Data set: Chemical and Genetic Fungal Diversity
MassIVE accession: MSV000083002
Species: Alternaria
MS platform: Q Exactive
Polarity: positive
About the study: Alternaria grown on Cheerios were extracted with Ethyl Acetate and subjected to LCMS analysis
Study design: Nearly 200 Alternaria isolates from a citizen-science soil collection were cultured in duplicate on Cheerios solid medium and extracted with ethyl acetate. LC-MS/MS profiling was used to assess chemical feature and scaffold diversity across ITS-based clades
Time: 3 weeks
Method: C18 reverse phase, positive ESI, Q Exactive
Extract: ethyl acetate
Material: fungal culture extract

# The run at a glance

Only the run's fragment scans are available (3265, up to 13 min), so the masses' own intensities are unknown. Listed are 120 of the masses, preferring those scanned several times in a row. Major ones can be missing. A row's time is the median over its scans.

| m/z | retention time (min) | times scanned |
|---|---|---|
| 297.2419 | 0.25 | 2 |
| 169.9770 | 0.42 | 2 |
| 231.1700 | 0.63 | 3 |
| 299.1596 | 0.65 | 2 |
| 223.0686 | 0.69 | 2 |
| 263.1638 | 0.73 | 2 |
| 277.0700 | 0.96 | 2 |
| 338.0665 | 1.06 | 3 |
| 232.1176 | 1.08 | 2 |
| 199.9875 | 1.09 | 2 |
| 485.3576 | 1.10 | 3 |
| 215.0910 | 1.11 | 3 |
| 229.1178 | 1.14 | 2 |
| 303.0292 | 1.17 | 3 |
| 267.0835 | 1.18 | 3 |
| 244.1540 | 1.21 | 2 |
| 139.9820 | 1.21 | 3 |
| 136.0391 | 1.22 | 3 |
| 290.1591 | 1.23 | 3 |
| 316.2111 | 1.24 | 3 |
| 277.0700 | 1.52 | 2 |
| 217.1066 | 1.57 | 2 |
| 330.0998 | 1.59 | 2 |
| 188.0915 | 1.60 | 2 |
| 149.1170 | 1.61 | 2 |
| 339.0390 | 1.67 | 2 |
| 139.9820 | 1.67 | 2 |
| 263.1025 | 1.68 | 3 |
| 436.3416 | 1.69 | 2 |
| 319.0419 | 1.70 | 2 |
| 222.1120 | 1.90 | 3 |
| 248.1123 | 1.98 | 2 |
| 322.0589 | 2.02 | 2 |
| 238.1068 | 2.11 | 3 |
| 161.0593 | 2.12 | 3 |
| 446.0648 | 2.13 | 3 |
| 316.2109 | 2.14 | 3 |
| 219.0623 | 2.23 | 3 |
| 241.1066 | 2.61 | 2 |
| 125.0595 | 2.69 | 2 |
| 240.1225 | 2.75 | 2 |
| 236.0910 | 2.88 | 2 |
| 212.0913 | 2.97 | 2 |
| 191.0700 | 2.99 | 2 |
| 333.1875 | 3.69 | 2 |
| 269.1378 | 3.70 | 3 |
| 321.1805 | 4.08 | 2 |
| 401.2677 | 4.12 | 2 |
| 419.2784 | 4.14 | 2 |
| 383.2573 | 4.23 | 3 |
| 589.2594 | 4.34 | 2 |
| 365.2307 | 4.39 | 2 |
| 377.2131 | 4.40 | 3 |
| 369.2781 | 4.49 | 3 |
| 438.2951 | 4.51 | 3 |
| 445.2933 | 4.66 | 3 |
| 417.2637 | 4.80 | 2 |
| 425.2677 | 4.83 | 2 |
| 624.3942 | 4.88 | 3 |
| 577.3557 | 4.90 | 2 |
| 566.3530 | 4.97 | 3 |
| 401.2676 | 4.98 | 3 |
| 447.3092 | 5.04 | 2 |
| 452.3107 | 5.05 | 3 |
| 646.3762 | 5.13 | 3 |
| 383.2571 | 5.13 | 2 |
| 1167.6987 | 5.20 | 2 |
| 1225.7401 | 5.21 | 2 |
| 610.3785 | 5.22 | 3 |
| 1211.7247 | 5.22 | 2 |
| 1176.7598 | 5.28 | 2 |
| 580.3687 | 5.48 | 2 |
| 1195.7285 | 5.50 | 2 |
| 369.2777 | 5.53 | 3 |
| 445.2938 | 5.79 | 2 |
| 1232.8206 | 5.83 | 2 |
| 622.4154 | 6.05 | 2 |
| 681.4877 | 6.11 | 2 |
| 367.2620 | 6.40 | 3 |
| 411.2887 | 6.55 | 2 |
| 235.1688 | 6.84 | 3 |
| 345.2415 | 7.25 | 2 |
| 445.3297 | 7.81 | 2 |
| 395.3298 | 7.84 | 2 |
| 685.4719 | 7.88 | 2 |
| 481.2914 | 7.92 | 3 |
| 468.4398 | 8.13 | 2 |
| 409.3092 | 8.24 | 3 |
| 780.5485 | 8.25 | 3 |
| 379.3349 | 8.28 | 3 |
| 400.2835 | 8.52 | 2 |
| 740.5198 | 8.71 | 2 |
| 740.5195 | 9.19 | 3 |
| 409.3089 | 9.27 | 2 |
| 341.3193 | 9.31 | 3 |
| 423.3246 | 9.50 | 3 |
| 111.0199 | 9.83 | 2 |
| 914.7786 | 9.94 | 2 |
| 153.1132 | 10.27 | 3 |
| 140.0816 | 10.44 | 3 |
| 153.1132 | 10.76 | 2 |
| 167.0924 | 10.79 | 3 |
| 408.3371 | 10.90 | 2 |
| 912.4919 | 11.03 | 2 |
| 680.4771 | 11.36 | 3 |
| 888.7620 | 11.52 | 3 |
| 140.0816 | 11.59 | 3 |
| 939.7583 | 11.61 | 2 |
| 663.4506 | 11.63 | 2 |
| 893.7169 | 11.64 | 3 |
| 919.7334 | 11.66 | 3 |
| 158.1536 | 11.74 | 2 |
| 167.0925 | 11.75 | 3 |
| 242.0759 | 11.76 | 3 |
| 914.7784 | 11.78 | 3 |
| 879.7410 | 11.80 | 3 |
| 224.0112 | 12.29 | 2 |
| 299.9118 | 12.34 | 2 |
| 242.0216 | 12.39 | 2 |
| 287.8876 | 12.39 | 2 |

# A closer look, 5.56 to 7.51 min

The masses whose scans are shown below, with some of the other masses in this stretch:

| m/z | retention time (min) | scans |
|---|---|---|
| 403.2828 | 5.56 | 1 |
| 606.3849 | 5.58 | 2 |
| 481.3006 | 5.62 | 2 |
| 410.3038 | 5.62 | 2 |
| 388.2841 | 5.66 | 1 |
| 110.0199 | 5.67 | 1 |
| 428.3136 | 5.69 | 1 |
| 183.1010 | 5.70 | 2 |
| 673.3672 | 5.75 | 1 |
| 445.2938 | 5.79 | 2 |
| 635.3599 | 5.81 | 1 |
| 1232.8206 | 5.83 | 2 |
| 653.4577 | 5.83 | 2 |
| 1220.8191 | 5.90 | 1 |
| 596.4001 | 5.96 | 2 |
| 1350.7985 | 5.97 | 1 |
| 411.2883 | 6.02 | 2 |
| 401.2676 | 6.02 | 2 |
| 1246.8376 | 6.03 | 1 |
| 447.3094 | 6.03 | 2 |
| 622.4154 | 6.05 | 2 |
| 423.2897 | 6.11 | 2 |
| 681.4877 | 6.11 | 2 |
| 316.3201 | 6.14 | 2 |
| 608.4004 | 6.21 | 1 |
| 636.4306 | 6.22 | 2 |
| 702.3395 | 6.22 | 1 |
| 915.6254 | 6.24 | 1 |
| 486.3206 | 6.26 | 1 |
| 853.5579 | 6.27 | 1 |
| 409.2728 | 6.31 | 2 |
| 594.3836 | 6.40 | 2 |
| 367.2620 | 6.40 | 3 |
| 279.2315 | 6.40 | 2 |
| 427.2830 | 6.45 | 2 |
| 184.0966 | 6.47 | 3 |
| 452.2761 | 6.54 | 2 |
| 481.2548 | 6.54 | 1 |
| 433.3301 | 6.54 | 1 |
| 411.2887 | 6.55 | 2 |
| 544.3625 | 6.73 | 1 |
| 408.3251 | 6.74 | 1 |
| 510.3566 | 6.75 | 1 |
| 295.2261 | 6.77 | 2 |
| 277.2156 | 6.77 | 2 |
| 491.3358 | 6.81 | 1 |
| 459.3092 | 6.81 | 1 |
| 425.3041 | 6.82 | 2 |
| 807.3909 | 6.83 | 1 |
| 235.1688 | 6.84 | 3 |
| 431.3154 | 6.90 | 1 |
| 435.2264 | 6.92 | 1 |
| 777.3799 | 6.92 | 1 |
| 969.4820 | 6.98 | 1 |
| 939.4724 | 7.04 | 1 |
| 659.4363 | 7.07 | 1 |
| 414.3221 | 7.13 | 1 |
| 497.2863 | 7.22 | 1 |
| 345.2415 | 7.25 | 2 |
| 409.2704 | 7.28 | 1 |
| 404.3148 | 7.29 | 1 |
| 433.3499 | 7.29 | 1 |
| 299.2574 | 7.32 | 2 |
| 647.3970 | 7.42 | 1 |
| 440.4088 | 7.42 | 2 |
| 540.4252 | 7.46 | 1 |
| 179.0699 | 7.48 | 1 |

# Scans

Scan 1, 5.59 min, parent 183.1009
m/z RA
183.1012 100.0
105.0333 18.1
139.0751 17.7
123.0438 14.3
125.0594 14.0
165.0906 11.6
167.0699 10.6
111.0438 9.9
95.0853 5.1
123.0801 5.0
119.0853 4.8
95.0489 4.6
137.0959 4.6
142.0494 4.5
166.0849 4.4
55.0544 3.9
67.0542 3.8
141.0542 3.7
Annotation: Likely formula C10H14O3 ([M+H]+, ion C10H15O3+). (p = 0.82).
Assigned peaks:
55.0544 C4H7+
67.0542 C5H7+
95.0489 C6H7O+
95.0853 C7H11+
105.0333 C7H5O+
111.0438 C6H7O2+
119.0853 C9H11+
123.0438 C7H7O2+
123.0801 C8H11O+
125.0594 C7H9O2+
137.0959 C9H13O+
139.0751 C8H11O2+
141.0542 C7H9O3+
165.0906 C10H13O2+
167.0699 C9H11O3+
183.1012 C10H15O3+ precursor

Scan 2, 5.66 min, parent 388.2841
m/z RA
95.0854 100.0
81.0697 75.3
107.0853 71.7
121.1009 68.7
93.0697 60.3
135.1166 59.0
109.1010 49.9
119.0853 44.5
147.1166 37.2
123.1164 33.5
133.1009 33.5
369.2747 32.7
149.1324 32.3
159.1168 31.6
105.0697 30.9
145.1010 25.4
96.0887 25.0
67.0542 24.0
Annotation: Best ion formula, uncertain: C24H38NO3+. Another ion of the same compound would help confirm this. (p = 0.83).
Assigned peaks:
67.0542 C5H7+
81.0697 C6H9+
93.0697 C7H9+
95.0854 C7H11+
105.0697 C8H9+
107.0853 C8H11+
109.1010 C8H13+
119.0853 C9H11+
121.1009 C9H13+
123.1164 C9H15+
133.1009 C10H13+
135.1166 C10H15+
145.1010 C11H13+
147.1166 C11H15+
149.1324 C11H17+
159.1168 C12H15+

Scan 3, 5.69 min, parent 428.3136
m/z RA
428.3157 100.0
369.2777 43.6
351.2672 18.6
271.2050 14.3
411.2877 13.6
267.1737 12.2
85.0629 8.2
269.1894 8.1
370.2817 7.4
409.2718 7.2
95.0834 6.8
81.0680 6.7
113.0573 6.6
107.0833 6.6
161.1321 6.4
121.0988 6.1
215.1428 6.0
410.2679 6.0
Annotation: Best ion formula, uncertain: C27H42NO3+. A better scan would help confirm this. (p = 0.89).
Assigned peaks:
161.1321 C12H17+
215.1428 C15H19O+
267.1737 C19H23O+
269.1894 C19H25O+
271.2050 C19H27O+
351.2672 C25H35O+
369.2777 C25H37O2+
411.2877 C27H39O3+
428.3157 C27H42NO3+ precursor

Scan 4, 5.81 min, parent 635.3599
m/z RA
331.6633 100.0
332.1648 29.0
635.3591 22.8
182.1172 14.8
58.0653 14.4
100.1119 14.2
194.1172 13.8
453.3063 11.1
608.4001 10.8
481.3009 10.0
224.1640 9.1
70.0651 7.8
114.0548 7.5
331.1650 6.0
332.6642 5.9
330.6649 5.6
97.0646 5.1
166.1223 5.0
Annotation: By mass alone: 114.0548 C5H8NO2+, 100.1119 C6H14N+, 97.0646 C6H9O+, 70.0651 C4H8N+, 58.0653 C3H8N+.

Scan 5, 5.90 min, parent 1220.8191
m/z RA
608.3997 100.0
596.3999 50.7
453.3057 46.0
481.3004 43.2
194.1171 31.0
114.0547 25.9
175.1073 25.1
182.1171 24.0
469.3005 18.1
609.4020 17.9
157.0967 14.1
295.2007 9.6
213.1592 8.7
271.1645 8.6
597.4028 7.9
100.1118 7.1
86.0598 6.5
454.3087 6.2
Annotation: By mass alone: 157.0967 C7H13N2O2+, 114.0547 C5H8NO2+, 100.1118 C6H14N+, 86.0598 C4H8NO+.

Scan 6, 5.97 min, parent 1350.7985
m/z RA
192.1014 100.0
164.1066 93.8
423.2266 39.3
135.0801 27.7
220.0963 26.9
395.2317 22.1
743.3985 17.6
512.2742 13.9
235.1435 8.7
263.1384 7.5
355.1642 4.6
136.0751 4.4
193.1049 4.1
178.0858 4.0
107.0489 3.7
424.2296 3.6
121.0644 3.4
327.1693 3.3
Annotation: By mass alone: 164.1066 C10H14NO+, 135.0801 C9H11O+.

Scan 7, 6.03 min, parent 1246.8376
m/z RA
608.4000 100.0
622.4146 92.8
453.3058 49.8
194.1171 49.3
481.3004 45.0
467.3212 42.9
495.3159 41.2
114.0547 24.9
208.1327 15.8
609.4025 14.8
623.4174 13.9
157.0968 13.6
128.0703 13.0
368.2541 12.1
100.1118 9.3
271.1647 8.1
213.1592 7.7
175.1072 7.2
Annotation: By mass alone: 157.0968 C7H13N2O2+, 128.0703 C6H10NO2+, 114.0547 C5H8NO2+, 100.1118 C6H14N+.

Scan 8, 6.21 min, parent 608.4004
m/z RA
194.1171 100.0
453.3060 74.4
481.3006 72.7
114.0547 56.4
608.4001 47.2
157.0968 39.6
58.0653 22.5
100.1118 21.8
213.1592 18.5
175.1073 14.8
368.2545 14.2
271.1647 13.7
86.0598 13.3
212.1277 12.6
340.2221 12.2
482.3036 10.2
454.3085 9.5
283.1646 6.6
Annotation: Likely formula C31H53N5O7 ([M+H]+, ion C31H54N5O7+). (p = 1.00). Likely class: Peptidomimetics.
Assigned peaks:
58.0653 C3H8N+
86.0598 C4H8NO+
100.1118 C6H14N+
114.0547 C5H8NO2+
157.0968 C7H13N2O2+
175.1073 C7H15N2O3+
194.1171 C11H16NO2+
212.1277 C11H18NO3+
213.1592 C11H21N2O2+
271.1647 C13H23N2O4+
283.1646 C14H23N2O4+
340.2221 C17H30N3O4+
368.2545 C19H34N3O4+
453.3060 C23H41N4O5+
481.3006 C24H41N4O6+
608.4001 C31H54N5O7+ precursor
Chance of each structure for C31H53N5O7 [M+H]+:
CCC(C)C1NC(=O)C2CCCN2C(=O)C(C(C)CC)OC(=O)CCNC(=O)C(C)N(C)C(=O)C(C(C)CC)N(C)C1=O: 0.07
CCC(C)C1N=C(O)C2CCCN2C(=O)C(CC(C)C)OC(=O)CCN=C(O)C(C)N(C)C(=O)C(C(C)CC)N(C)C1=O: 0.06
something else: 0.87

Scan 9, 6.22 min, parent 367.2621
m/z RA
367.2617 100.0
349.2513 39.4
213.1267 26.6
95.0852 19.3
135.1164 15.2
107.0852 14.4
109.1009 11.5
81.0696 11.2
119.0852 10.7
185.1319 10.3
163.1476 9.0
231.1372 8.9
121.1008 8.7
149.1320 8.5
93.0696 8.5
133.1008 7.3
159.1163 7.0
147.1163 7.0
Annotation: The ion is C25H35O2+. (p = 1.00). Likely class: Prenol lipids.
Assigned peaks:
81.0696 C6H9+
93.0696 C7H9+
95.0852 C7H11+
107.0852 C8H11+
109.1009 C8H13+
119.0852 C9H11+
121.1008 C9H13+
133.1008 C10H13+
135.1164 C10H15+
147.1163 C11H15+
149.1320 C11H17+
159.1163 C12H15+
163.1476 C12H19+
185.1319 C14H17+
213.1267 C15H17O+
231.1372 C15H19O2+
349.2513 C25H33O+
367.2617 C25H35O2+ precursor

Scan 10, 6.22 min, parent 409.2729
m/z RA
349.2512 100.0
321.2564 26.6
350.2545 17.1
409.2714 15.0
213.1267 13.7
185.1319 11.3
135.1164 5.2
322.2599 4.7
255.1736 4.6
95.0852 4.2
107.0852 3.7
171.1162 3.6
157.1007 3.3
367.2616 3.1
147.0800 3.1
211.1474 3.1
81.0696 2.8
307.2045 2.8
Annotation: The ion is C27H37O3+. (p = 0.96).
Assigned peaks:
95.0852 C7H11+
135.1164 C10H15+
185.1319 C14H17+
213.1267 C15H17O+
255.1736 C18H23O+
321.2564 C24H33+
349.2512 C25H33O+
409.2714 C27H37O3+ precursor

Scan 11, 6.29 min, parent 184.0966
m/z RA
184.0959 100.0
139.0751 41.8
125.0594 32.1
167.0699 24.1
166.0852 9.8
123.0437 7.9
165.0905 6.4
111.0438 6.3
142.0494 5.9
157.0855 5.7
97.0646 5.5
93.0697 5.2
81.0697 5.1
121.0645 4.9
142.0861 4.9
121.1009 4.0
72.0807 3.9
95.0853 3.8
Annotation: The ion is C9H14NO3+. (p = 1.00).
Assigned peaks:
72.0807 C4H10N+
81.0697 C6H9+
93.0697 C7H9+
95.0853 C7H11+
97.0646 C6H9O+
111.0438 C6H7O2+
121.0645 C8H9O+
123.0437 C7H7O2+
125.0594 C7H9O2+
139.0751 C8H11O2+
142.0494 C6H8NO3+
142.0861 C7H12NO2+
157.0855 C8H13O3+
166.0852 C9H12NO2+
167.0699 C9H11O3+
184.0959 C9H14NO3+ precursor

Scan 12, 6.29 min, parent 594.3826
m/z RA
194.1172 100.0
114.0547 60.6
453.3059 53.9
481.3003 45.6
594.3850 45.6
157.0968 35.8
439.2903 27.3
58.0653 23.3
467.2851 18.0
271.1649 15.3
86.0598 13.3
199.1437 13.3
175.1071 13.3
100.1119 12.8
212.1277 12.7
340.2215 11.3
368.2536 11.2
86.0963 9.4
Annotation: Likely formula C30H51N5O7 ([M+H]+, ion C30H52N5O7+). (p = 0.99). Likely class: Peptidomimetics.
Assigned peaks:
58.0653 C3H8N+
86.0598 C4H8NO+
86.0963 C5H12N+
100.1119 C6H14N+
114.0547 C5H8NO2+
157.0968 C7H13N2O2+
175.1071 C7H15N2O3+
194.1172 C11H16NO2+
199.1437 C10H19N2O2+
212.1277 C11H18NO3+
271.1649 C13H23N2O4+
340.2215 C17H30N3O4+
368.2536 C19H34N3O4+
439.2903 C22H39N4O5+
453.3059 C23H41N4O5+
467.2851 C23H39N4O6+
481.3003 C24H41N4O6+
594.3850 C30H52N5O7+ precursor
Chance of each structure for C30H51N5O7 [M+H]+:
Destruxin B, CCC(C)C1N=C(O)C2CCCN2C(=O)C(CC(C)C)OC(=O)CCN=C(O)C(C)N(C)C(=O)C(C(C)C)N(C)C1=O: 0.10
Bursaphelocide-B, CCC(C)C1N=C(O)C2CCCN2C(=O)C(C(C)CC)OC(=O)CCN=C(O)C(C)N(C)C(=O)C(C(C)C)N(C)C1=O: 0.05
something else: 0.85

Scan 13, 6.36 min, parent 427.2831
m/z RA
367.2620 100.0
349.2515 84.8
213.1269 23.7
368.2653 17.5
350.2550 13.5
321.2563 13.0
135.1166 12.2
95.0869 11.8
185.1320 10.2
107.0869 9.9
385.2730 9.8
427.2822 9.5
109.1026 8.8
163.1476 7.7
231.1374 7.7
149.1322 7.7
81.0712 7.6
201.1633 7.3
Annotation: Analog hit: 1-Naphthalenepentanoic acid, decahydro-5-(methoxycarbonyl)-beta,5,8a-trimethyl-2-methylene- | C=C1CCC2C(C)(C(=O)OC)CCCC2(C)C1CCC(C)CC(=O)O | [M+H]+ | delta +76.0313 | +C6H4. Formula C27H38O4, [M+H]+. The formula is firmer than the structure.
Assigned peaks:
135.1166 C10H15+
149.1322 C11H17+
163.1476 C12H19+
185.1320 C14H17+
321.2563 C24H33+
349.2515 C25H33O+
367.2620 C25H35O2+
427.2822 C27H39O4+ precursor

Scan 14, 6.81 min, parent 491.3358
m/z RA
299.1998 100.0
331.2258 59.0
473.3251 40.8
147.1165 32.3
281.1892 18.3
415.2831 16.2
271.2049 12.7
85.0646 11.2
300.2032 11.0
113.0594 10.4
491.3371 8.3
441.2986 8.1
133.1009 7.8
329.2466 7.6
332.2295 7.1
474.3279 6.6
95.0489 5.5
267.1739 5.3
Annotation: Likely formula C29H46O6 ([M+H]+, ion C29H47O6+). (p = 0.81).
Assigned peaks:
85.0646 C5H9O+
95.0489 C6H7O+
113.0594 C6H9O2+
133.1009 C10H13+
147.1165 C11H15+
267.1739 C19H23O+
271.2049 C19H27O+
299.1998 C20H27O2+
329.2466 C22H33O2+
331.2258 C21H31O3+
415.2831 C26H39O4+
441.2986 C28H41O4+
473.3251 C29H45O5+
491.3371 C29H47O6+ precursor

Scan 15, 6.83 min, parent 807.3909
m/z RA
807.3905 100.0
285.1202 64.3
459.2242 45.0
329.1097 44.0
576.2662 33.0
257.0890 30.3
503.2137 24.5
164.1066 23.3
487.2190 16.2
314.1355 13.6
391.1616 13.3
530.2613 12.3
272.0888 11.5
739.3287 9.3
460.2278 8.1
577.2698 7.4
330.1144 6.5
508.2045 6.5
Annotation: Losses from the precursor: C5H8 to 739.3287. By mass alone: 164.1066 C10H14NO+.

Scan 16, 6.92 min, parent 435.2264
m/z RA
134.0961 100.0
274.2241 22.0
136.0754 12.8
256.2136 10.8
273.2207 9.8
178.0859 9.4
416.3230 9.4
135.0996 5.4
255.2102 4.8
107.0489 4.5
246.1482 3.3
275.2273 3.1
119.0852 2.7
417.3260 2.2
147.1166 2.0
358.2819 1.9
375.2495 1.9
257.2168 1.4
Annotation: Best ion formula, uncertain: C26H31N2O4+. (p = 0.51).
Assigned peaks:
107.0489 C7H7O+
134.0961 C9H12N+
136.0754 C8H10NO+
178.0859 C10H12NO2+
255.2102 C19H27+

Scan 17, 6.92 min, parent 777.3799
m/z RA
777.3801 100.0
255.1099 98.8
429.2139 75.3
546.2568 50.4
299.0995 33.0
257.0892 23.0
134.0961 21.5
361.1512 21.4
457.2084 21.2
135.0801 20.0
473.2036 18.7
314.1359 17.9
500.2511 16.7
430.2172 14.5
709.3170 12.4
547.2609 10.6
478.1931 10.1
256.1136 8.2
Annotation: Losses from the precursor: C5H8 to 709.3170. By mass alone: 135.0801 C9H11O+, 134.0961 C9H12N+.

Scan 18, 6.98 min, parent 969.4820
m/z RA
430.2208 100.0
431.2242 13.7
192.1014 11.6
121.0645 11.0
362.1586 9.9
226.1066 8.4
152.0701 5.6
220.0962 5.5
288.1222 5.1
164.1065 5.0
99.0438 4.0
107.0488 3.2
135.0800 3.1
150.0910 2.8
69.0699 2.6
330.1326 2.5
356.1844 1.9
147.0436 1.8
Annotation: By mass alone: 164.1065 C10H14NO+, 152.0701 C8H10NO2+, 121.0645 C8H9O+.

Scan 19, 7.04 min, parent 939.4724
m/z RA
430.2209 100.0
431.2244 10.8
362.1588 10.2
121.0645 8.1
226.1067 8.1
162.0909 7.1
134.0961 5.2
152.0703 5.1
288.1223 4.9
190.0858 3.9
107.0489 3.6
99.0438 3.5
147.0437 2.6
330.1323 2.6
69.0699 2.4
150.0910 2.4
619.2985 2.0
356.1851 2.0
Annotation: By mass alone: 152.0703 C8H10NO2+, 134.0961 C9H12N+, 121.0645 C8H9O+.

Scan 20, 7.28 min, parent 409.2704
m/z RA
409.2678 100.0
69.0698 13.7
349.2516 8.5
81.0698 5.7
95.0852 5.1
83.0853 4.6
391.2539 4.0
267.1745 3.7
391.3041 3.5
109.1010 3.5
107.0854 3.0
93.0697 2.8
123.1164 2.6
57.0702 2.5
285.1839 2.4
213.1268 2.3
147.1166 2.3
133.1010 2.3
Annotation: By mass alone: 147.1166 C11H15+, 133.1010 C10H13+, 123.1164 C9H15+, 109.1010 C8H13+, 107.0854 C8H11+, 95.0852 C7H11+, 93.0697 C7H9+, 83.0853 C6H11+, 81.0698 C6H9+, 69.0698 C5H9+, 57.0702 C4H9+.

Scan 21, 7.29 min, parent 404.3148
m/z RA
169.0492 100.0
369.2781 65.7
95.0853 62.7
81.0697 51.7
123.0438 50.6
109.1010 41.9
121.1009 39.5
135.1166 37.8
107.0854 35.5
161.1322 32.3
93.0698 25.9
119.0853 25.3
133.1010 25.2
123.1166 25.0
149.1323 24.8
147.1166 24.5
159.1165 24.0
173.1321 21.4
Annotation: Likely formula C25H38O3 ([M+NH4]+, ion C25H42NO3+). (p = 0.85).
Assigned peaks:
81.0697 C6H9+
93.0698 C7H9+
95.0853 C7H11+
107.0854 C8H11+
109.1010 C8H13+
119.0853 C9H11+
121.1009 C9H13+
123.0438 C7H7O2+
123.1166 C9H15+
133.1010 C10H13+
135.1166 C10H15+
147.1166 C11H15+
149.1323 C11H17+
159.1165 C12H15+
161.1322 C12H17+
173.1321 C13H17+
369.2781 C25H37O2+

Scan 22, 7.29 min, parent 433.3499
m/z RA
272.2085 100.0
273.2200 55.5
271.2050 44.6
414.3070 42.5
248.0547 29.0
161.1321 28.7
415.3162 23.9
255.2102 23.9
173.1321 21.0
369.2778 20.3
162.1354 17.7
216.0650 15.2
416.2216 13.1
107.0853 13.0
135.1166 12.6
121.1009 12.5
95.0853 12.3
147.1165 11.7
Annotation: By mass alone: 173.1321 C13H17+, 161.1321 C12H17+, 147.1165 C11H15+, 135.1166 C10H15+, 121.1009 C9H13+, 107.0853 C8H11+, 95.0853 C7H11+.

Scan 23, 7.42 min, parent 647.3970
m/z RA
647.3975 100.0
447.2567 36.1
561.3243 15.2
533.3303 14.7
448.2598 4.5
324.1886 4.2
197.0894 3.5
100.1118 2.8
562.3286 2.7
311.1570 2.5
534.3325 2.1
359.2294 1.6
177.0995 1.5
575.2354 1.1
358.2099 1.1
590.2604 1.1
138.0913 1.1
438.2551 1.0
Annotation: Likely formula C32H56N4O8 ([M+Na]+, ion C32H56N4NaO8+). (p = 0.81).
Assigned peaks:
100.1118 C6H14N+
177.0995 C8H14N2NaO+
197.0894 C7H14N2NaO3+
311.1570 C13H24N2NaO5+
324.1886 C14H27N3NaO4+
447.2567 C21H36N4NaO5+
561.3243 C27H46N4NaO7+
647.3975 C32H56N4NaO8+ precursor

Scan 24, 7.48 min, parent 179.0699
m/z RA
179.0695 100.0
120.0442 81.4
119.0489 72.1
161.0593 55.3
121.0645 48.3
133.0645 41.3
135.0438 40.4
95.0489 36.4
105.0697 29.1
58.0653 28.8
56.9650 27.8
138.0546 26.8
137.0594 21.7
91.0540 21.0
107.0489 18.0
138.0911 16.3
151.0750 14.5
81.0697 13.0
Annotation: Likely formula C10H10O3 ([M+H]+, ion C10H11O3+). (p = 0.88).
Assigned peaks:
81.0697 C6H9+
91.0540 C7H7+
95.0489 C6H7O+
105.0697 C8H9+
107.0489 C7H7O+
119.0489 C8H7O+
121.0645 C8H9O+
133.0645 C9H9O+
135.0438 C8H7O2+
137.0594 C8H9O2+
151.0750 C9H11O2+
161.0593 C10H9O2+
179.0695 C10H11O3+ precursor

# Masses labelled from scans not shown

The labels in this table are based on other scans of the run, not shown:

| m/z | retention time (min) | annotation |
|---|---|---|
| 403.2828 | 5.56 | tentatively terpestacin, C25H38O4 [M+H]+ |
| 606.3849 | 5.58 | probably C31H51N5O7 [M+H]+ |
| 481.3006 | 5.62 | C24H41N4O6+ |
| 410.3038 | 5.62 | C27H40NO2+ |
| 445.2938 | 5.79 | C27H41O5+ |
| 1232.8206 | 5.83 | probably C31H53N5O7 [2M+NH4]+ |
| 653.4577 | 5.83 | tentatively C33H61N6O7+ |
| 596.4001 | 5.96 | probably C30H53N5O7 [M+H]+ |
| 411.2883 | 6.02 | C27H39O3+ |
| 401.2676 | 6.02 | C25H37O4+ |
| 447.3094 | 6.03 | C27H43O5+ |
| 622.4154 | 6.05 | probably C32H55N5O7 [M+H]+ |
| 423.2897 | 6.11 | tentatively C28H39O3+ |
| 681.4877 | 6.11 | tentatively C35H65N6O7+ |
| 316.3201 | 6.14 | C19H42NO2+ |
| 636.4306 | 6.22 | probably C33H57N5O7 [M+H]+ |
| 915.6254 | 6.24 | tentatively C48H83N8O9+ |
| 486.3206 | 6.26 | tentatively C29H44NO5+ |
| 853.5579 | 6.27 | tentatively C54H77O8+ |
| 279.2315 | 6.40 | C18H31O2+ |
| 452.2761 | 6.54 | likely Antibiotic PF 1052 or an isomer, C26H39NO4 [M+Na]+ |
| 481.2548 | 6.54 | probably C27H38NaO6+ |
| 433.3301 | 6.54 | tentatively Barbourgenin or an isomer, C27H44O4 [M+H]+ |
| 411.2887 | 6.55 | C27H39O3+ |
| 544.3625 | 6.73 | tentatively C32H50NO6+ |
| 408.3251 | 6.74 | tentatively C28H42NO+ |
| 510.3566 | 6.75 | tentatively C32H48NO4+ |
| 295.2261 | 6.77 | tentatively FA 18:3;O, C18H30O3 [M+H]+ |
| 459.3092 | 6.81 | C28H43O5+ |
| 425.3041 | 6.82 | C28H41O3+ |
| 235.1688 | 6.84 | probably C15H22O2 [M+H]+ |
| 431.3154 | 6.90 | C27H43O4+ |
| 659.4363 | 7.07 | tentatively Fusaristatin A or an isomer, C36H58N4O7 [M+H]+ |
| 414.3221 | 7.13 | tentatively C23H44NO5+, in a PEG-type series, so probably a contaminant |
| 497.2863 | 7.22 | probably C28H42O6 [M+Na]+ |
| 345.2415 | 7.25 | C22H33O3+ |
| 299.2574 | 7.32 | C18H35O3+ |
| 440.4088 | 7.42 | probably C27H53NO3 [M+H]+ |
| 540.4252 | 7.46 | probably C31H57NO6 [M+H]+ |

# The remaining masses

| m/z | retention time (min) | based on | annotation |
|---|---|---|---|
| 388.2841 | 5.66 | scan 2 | tentatively C24H38NO3+ |
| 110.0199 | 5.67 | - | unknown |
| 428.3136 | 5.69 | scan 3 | tentatively C27H42NO3+ |
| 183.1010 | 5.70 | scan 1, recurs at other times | probably C10H14O3 [M+H]+ (perhaps background, or a peak's tail) |
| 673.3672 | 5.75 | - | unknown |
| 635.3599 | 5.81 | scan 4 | unknown |
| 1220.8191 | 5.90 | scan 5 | unknown |
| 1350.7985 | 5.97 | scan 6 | unknown |
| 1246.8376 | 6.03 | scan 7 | unknown |
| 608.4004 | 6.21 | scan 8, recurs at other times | probably C31H53N5O7 [M+H]+ (perhaps background, or a peak's tail) |
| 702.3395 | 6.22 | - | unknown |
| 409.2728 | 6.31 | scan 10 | C27H37O3+ |
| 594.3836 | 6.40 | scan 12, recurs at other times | probably C30H51N5O7 [M+H]+ (perhaps background, or a peak's tail) |
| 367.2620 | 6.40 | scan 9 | C25H35O2+ |
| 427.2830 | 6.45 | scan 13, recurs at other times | probably C27H38O4 [M+H]+ (perhaps background, or a peak's tail) |
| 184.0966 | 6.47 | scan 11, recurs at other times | C9H14NO3+ (perhaps background, or a peak's tail) |
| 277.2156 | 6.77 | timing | probably [M+H-H2O]+ of the molecule that gives 295.2261 (tentatively FA 18:3;O) |
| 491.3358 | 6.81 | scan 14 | probably C29H46O6 [M+H]+ |
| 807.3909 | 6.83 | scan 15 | unknown |
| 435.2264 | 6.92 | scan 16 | tentatively C26H31N2O4+ |
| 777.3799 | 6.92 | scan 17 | unknown |
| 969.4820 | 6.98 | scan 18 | unknown |
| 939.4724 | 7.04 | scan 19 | unknown |
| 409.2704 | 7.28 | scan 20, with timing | probably [M+Na]+ of the molecule that gives 404.3148 (C25H38O3) |
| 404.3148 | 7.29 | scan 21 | probably C25H38O3 [M+NH4]+ |
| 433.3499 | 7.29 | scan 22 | unknown |
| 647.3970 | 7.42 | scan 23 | probably C32H56N4O8 [M+Na]+ |
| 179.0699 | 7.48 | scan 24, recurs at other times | probably C10H10O3 [M+H]+ (perhaps background, or a peak's tail) |

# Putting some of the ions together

- At 6.77 min, 2 masses probably come from one molecule, tentatively FA 18:3;O (C18H30O3): 295.2261 [M+H]+ and 277.2156 [M+H-H2O]+.
- At 7.29 min, 2 masses probably come from one molecule, C25H38O3: 404.3148 [M+NH4]+ and 409.2704 [M+Na]+.